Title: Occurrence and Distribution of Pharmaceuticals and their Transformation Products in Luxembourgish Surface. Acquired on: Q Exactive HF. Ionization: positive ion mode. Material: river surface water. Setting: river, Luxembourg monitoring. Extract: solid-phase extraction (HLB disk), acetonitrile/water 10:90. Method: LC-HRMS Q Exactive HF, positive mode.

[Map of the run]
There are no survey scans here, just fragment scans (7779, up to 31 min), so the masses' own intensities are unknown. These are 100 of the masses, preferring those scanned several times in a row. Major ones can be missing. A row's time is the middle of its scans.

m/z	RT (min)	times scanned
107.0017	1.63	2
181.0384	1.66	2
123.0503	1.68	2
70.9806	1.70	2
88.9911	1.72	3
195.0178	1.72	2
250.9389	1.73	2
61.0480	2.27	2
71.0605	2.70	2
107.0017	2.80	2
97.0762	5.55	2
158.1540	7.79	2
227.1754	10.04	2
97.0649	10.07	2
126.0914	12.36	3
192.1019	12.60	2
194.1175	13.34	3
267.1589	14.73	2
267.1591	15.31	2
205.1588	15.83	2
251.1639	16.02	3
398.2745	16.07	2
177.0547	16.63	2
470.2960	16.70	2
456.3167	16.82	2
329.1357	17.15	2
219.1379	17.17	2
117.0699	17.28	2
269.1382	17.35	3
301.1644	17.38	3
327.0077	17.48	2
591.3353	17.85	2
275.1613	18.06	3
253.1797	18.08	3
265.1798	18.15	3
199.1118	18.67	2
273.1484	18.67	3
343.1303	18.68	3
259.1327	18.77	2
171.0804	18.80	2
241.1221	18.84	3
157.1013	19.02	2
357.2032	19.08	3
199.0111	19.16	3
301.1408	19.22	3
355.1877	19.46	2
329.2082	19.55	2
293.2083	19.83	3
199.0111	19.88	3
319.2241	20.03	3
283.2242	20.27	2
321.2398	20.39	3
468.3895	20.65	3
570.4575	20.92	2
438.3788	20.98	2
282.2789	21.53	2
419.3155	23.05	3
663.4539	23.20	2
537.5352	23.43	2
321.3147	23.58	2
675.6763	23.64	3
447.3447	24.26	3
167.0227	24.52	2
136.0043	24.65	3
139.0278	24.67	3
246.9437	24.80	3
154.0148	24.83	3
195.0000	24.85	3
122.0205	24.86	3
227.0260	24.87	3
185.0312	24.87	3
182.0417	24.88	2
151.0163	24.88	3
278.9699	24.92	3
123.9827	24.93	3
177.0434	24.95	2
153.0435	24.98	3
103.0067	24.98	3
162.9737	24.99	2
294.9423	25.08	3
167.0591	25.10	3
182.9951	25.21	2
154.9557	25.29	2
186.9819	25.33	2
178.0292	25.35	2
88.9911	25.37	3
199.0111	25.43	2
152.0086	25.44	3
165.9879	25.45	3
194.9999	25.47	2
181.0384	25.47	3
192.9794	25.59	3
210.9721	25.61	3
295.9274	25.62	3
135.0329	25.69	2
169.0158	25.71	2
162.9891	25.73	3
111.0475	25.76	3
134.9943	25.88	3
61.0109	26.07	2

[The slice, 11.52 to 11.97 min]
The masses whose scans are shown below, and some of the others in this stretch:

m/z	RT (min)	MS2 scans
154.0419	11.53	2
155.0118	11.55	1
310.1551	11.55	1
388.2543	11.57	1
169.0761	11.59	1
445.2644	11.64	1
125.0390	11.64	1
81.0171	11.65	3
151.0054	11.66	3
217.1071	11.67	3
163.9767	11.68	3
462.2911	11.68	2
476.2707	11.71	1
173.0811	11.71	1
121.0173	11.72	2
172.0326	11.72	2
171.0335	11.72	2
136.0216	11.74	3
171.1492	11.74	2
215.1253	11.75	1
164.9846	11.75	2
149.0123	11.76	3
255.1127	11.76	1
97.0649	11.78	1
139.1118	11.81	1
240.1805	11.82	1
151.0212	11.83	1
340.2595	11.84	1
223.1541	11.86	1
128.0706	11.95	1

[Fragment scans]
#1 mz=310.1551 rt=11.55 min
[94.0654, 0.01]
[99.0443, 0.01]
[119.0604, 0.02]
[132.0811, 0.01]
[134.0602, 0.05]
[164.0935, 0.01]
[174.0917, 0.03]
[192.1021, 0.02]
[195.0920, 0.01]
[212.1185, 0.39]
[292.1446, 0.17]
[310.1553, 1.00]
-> Likely formula C18H19N3O2 ([M+H]+, ion C18H20N3O2+). Estimated probability 0.95.
Fragment ions: m/z 119.0604 C7H7N2+ | m/z 134.0602 C8H8NO+ | m/z 174.0917 C11H12NO+ | m/z 192.1021 C11H14NO2+ | m/z 212.1185 C13H14N3+ (C5H6O2 lost) | m/z 292.1446 C18H18N3O+ (H2O lost) | m/z 310.1553 precursor
Chance of each structure for C18H19N3O2 [M+H]+: CC(=O)CCC(=O)NC(=Nc1ccccc1)Nc1ccccc1 (in silico), p=0.16 | other, p=0.84

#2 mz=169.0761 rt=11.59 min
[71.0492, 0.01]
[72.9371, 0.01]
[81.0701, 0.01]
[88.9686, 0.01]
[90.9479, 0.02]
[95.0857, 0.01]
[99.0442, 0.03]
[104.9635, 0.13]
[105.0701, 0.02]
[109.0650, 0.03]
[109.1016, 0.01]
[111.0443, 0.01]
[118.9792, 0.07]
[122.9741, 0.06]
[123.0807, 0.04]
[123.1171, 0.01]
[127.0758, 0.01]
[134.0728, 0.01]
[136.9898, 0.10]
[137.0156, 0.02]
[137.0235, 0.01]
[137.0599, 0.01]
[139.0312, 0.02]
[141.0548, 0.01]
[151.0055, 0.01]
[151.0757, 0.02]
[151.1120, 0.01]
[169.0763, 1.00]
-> Low-mass fragments fit 105.0701 C8H9+, 95.0857 C7H11+, 81.0701 C6H9+.

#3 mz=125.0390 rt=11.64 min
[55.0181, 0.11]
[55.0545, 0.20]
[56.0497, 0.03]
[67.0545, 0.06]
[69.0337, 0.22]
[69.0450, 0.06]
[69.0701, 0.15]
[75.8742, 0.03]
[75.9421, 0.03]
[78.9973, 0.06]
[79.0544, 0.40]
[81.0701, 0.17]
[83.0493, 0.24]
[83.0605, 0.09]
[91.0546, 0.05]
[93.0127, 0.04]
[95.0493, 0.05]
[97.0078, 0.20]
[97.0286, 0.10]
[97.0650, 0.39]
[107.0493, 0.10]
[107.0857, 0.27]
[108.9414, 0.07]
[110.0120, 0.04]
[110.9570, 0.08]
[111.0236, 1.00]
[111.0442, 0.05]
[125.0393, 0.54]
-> Losses from the precursor: C2H4 to 97.0078.

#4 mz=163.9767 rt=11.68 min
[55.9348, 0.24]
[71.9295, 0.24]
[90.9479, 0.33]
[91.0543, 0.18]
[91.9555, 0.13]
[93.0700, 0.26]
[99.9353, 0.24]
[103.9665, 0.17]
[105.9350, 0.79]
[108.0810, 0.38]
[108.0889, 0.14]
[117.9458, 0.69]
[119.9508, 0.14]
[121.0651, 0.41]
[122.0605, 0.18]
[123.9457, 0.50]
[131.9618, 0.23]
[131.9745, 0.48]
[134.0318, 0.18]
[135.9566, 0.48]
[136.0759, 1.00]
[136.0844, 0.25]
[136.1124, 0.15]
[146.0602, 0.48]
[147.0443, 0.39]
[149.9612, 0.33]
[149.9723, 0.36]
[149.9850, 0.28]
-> Reads as inorganic or metal-containing ion. Estimated probability 0.80.

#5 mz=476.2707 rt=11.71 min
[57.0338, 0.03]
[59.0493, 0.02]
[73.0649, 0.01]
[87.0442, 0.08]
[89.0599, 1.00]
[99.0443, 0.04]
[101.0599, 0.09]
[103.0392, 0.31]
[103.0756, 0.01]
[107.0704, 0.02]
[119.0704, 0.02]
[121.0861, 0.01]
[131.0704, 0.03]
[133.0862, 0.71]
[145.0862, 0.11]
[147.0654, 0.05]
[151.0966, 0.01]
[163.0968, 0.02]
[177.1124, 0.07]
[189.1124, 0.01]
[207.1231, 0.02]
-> Likely formula C19H38O12 ([M+NH4]+, ion C19H42NO12+). Estimated probability 0.86.
Fragment ions: m/z 87.0442 C4H7O2+ | m/z 89.0599 C4H9O2+ | m/z 99.0443 C5H7O2+ | m/z 101.0599 C5H9O2+ | m/z 103.0392 C4H7O3+ | m/z 133.0862 C6H13O3+ | m/z 145.0862 C7H13O3+ | m/z 147.0654 C6H11O4+ | m/z 177.1124 C8H17O4+

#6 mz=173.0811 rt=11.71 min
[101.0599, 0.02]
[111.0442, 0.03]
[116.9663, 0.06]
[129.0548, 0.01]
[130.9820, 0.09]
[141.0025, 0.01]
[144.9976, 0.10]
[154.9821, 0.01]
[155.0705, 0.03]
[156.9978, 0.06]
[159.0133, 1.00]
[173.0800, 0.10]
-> Composition C8H13O4+; not identified further. May be an in-source fragment. Some main peaks are unassigned, so the spectrum may be mixed.

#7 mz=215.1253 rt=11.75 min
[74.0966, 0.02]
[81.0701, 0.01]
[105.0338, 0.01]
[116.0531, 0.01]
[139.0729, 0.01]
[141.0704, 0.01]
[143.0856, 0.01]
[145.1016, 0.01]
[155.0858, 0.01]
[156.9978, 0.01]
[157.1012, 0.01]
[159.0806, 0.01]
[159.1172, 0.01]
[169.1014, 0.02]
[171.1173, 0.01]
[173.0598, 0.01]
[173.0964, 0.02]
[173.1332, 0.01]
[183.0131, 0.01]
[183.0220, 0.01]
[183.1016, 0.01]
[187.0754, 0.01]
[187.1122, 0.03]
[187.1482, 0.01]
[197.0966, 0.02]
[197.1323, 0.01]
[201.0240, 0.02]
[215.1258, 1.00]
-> Tentative composition C9H20NaO4+. This ion alone may not settle the call.

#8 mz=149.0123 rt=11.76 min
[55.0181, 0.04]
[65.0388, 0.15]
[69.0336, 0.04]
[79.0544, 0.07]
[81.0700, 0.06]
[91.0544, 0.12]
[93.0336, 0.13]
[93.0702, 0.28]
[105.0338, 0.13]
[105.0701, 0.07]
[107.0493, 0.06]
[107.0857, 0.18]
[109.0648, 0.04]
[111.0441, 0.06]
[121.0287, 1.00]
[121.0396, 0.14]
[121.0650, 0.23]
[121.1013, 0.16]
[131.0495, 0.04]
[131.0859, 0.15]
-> No confident match or formula.

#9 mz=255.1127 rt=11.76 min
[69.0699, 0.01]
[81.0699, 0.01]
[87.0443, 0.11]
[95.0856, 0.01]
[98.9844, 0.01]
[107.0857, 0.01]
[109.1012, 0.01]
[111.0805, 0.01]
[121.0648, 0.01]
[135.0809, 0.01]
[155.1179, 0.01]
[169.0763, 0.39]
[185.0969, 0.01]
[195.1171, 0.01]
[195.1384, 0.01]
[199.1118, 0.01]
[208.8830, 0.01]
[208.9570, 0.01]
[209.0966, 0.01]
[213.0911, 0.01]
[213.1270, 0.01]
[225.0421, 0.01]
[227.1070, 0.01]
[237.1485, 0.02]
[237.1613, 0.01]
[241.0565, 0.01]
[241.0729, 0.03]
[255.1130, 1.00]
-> Tentative composition C15H15N2O2+. Estimated probability 0.65.
Fragment ions: m/z 87.0443 C4H7O2+ | m/z 169.0763 C11H9N2+ (C4H6O2 lost) | m/z 255.1130 precursor

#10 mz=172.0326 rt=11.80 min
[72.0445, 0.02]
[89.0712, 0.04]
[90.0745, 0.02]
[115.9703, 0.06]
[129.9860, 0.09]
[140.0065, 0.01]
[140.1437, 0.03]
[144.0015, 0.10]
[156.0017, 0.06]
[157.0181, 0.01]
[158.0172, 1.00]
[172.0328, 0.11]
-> Reads as metal adduct ion. Estimated probability 0.56.

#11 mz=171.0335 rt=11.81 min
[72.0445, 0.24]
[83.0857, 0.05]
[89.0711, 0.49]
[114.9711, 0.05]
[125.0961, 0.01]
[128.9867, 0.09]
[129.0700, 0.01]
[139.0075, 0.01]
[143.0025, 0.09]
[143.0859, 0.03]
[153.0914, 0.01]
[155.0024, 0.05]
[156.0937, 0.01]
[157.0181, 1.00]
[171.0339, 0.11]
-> Probably not a sample metabolite as such: calcium adduct ion, CaC7H10NNa+. Estimated probability 0.72.

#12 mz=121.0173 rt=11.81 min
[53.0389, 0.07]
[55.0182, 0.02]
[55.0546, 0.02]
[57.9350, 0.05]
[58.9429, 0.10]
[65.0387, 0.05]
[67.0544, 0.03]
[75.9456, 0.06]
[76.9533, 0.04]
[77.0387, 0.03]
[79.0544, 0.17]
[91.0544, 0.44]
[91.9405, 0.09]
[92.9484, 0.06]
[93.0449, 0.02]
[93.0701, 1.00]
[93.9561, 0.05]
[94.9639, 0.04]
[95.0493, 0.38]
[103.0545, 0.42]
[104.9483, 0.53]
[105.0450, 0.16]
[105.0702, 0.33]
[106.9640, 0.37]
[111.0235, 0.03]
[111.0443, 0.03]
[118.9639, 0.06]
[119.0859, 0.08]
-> Unassigned.

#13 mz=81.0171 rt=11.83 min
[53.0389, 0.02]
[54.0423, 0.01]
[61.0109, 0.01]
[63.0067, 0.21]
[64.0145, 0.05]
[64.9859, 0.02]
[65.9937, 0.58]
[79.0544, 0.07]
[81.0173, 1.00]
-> Losses from the precursor: H2O to 63.0067.

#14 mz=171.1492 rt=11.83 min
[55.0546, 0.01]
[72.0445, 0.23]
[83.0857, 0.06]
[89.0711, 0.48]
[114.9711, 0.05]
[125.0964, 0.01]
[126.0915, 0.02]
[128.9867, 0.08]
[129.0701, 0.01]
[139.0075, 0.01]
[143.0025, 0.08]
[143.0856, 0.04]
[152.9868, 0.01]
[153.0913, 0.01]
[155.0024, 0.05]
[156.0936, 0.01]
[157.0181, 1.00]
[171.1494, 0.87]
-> Tentative composition C9H19N2O+.

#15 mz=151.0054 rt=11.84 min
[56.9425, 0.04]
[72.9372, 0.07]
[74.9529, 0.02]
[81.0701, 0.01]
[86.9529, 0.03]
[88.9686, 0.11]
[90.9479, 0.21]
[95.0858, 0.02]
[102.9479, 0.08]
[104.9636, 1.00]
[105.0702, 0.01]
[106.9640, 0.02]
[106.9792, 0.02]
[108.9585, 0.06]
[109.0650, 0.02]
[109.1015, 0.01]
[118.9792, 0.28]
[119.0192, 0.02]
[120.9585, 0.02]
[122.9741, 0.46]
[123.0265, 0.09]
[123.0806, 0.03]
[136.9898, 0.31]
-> Reads as inorganic or metal-containing ion. Estimated probability 0.80.

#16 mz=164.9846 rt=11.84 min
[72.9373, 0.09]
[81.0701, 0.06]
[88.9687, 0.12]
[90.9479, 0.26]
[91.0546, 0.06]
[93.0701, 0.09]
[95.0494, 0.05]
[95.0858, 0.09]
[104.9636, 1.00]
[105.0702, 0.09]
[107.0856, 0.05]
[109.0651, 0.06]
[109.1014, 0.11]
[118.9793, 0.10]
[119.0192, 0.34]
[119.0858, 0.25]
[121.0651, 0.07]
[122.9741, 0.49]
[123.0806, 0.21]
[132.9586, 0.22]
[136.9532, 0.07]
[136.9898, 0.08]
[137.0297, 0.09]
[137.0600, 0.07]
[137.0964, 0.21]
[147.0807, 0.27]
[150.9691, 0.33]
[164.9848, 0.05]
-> Probably not a sample metabolite as such: iron adduct ion, FeC3H9O4+. A better scan would help confirm this. Estimated probability 0.95.

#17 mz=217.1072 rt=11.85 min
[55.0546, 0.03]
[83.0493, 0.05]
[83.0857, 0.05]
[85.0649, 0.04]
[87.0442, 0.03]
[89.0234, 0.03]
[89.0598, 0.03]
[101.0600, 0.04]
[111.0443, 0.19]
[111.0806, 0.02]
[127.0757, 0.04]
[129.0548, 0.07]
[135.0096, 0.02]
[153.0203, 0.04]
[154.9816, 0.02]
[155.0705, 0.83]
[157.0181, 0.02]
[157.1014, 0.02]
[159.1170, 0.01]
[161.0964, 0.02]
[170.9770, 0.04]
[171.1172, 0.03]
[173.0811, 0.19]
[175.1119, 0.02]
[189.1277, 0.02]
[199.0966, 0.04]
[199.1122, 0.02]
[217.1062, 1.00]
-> [M+H]+ of C10H16O5; a weak lead is Lactone G (AA-DEG), O=C1CCCCC(=O)OCCOCCO1 or something close to it. Estimated probability 0.60.
Fragment ions: m/z 83.0493 C5H7O+ | m/z 83.0857 C6H11+ | m/z 85.0649 C5H9O+ | m/z 101.0600 C5H9O2+ | m/z 111.0443 C6H7O2+ | m/z 127.0757 C7H11O2+ (C3H6O3 lost) | m/z 129.0548 C6H9O3+ (C4H8O2 lost) | m/z 155.0705 C8H11O3+ (C2H6O2 lost) | m/z 173.0811 C8H13O4+ (C2H4O lost) | m/z 199.0966 C10H15O4+ (H2O lost) | m/z 217.1062 precursor
Chance of each structure for C10H16O5 [M+H]+: Lactone G (AA-DEG), O=C1CCCCC(=O)OCCOCCO1, p=0.46 | other, p=0.54

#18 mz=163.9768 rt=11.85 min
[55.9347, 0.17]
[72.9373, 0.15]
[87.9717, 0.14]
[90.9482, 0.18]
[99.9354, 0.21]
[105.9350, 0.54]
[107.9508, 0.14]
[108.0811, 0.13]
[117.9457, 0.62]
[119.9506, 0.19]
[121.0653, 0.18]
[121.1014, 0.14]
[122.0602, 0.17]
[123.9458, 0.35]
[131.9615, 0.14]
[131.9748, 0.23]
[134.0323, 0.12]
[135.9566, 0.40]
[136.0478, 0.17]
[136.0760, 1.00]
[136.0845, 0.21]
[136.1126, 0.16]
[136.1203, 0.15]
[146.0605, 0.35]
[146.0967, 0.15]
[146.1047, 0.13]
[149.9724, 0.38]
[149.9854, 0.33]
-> Reads as inorganic or metal-containing ion. Estimated probability 0.80.

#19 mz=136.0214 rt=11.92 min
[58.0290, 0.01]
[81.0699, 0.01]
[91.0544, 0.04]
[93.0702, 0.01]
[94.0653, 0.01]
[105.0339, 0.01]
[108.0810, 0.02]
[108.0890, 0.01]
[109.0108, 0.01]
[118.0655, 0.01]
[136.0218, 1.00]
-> Tentative composition C7H6NS+.

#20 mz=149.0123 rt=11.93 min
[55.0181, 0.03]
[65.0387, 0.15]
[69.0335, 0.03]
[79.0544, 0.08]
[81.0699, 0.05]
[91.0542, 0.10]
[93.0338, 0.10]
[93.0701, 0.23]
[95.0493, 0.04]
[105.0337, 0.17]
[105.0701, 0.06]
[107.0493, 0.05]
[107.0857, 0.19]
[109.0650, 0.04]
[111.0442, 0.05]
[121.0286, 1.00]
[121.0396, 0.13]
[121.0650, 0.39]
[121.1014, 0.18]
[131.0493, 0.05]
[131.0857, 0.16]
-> No annotation.

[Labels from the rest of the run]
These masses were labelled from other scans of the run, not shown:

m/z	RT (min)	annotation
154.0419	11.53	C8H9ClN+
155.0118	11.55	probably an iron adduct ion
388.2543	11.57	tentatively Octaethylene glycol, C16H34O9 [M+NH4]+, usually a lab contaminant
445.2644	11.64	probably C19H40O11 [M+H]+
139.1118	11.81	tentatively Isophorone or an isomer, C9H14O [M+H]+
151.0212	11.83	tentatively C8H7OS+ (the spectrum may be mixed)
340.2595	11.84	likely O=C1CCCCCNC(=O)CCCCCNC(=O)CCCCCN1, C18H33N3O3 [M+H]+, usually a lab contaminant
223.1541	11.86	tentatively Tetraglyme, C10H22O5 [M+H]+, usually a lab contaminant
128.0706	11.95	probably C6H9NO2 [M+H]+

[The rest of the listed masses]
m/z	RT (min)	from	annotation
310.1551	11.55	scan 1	probably C18H19N3O2 [M+H]+
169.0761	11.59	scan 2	not assigned
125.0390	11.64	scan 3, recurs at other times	not assigned (perhaps background, or a peak's tail)
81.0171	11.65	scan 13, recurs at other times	not assigned (perhaps background, or a peak's tail)
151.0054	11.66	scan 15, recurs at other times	probably an inorganic or metal-containing ion (perhaps background, or a peak's tail)
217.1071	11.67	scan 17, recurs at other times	tentatively Lactone G (AA-DEG) or an isomer, C10H16O5 [M+H]+, usually a lab contaminant (perhaps background, or a peak's tail)
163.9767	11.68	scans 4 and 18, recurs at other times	probably an inorganic or metal-containing ion (perhaps background, or a peak's tail)
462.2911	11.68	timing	probably [M+NH4]+ of the molecule that gives 445.2644 (C19H40O11)
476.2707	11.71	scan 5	probably C19H38O12 [M+NH4]+
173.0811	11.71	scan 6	probably C8H13O4+ (the spectrum may be mixed)
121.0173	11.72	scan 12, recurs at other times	not assigned (perhaps background, or a peak's tail)
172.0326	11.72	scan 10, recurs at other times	probably a metal adduct ion (perhaps background, or a peak's tail)
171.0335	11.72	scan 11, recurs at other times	probably a calcium adduct ion (perhaps background, or a peak's tail)
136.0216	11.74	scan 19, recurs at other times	tentatively C7H6NS+ (perhaps background, or a peak's tail)
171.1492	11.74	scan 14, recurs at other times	tentatively C9H19N2O+ (perhaps background, or a peak's tail)
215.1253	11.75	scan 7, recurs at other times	tentatively C9H20NaO4+ (perhaps background, or a peak's tail)
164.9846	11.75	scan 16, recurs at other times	probably an iron adduct ion (perhaps background, or a peak's tail)
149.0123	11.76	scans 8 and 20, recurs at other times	not assigned (perhaps background, or a peak's tail)
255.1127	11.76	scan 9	tentatively C15H15N2O2+
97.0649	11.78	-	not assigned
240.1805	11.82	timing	probably [M+NH4]+ of the molecule that gives 223.1541 (tentatively Tetraglyme), usually a lab contaminant

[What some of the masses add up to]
- At 11.64 min, 2 masses probably come from one molecule, C19H40O11: 445.2644 [M+H]+ and 462.2911 [M+NH4]+.
- At 11.86 min, 2 masses probably come from one molecule, tentatively Tetraglyme (C10H22O5), usually a lab contaminant: 223.1541 [M+H]+ and 240.1805 [M+NH4]+.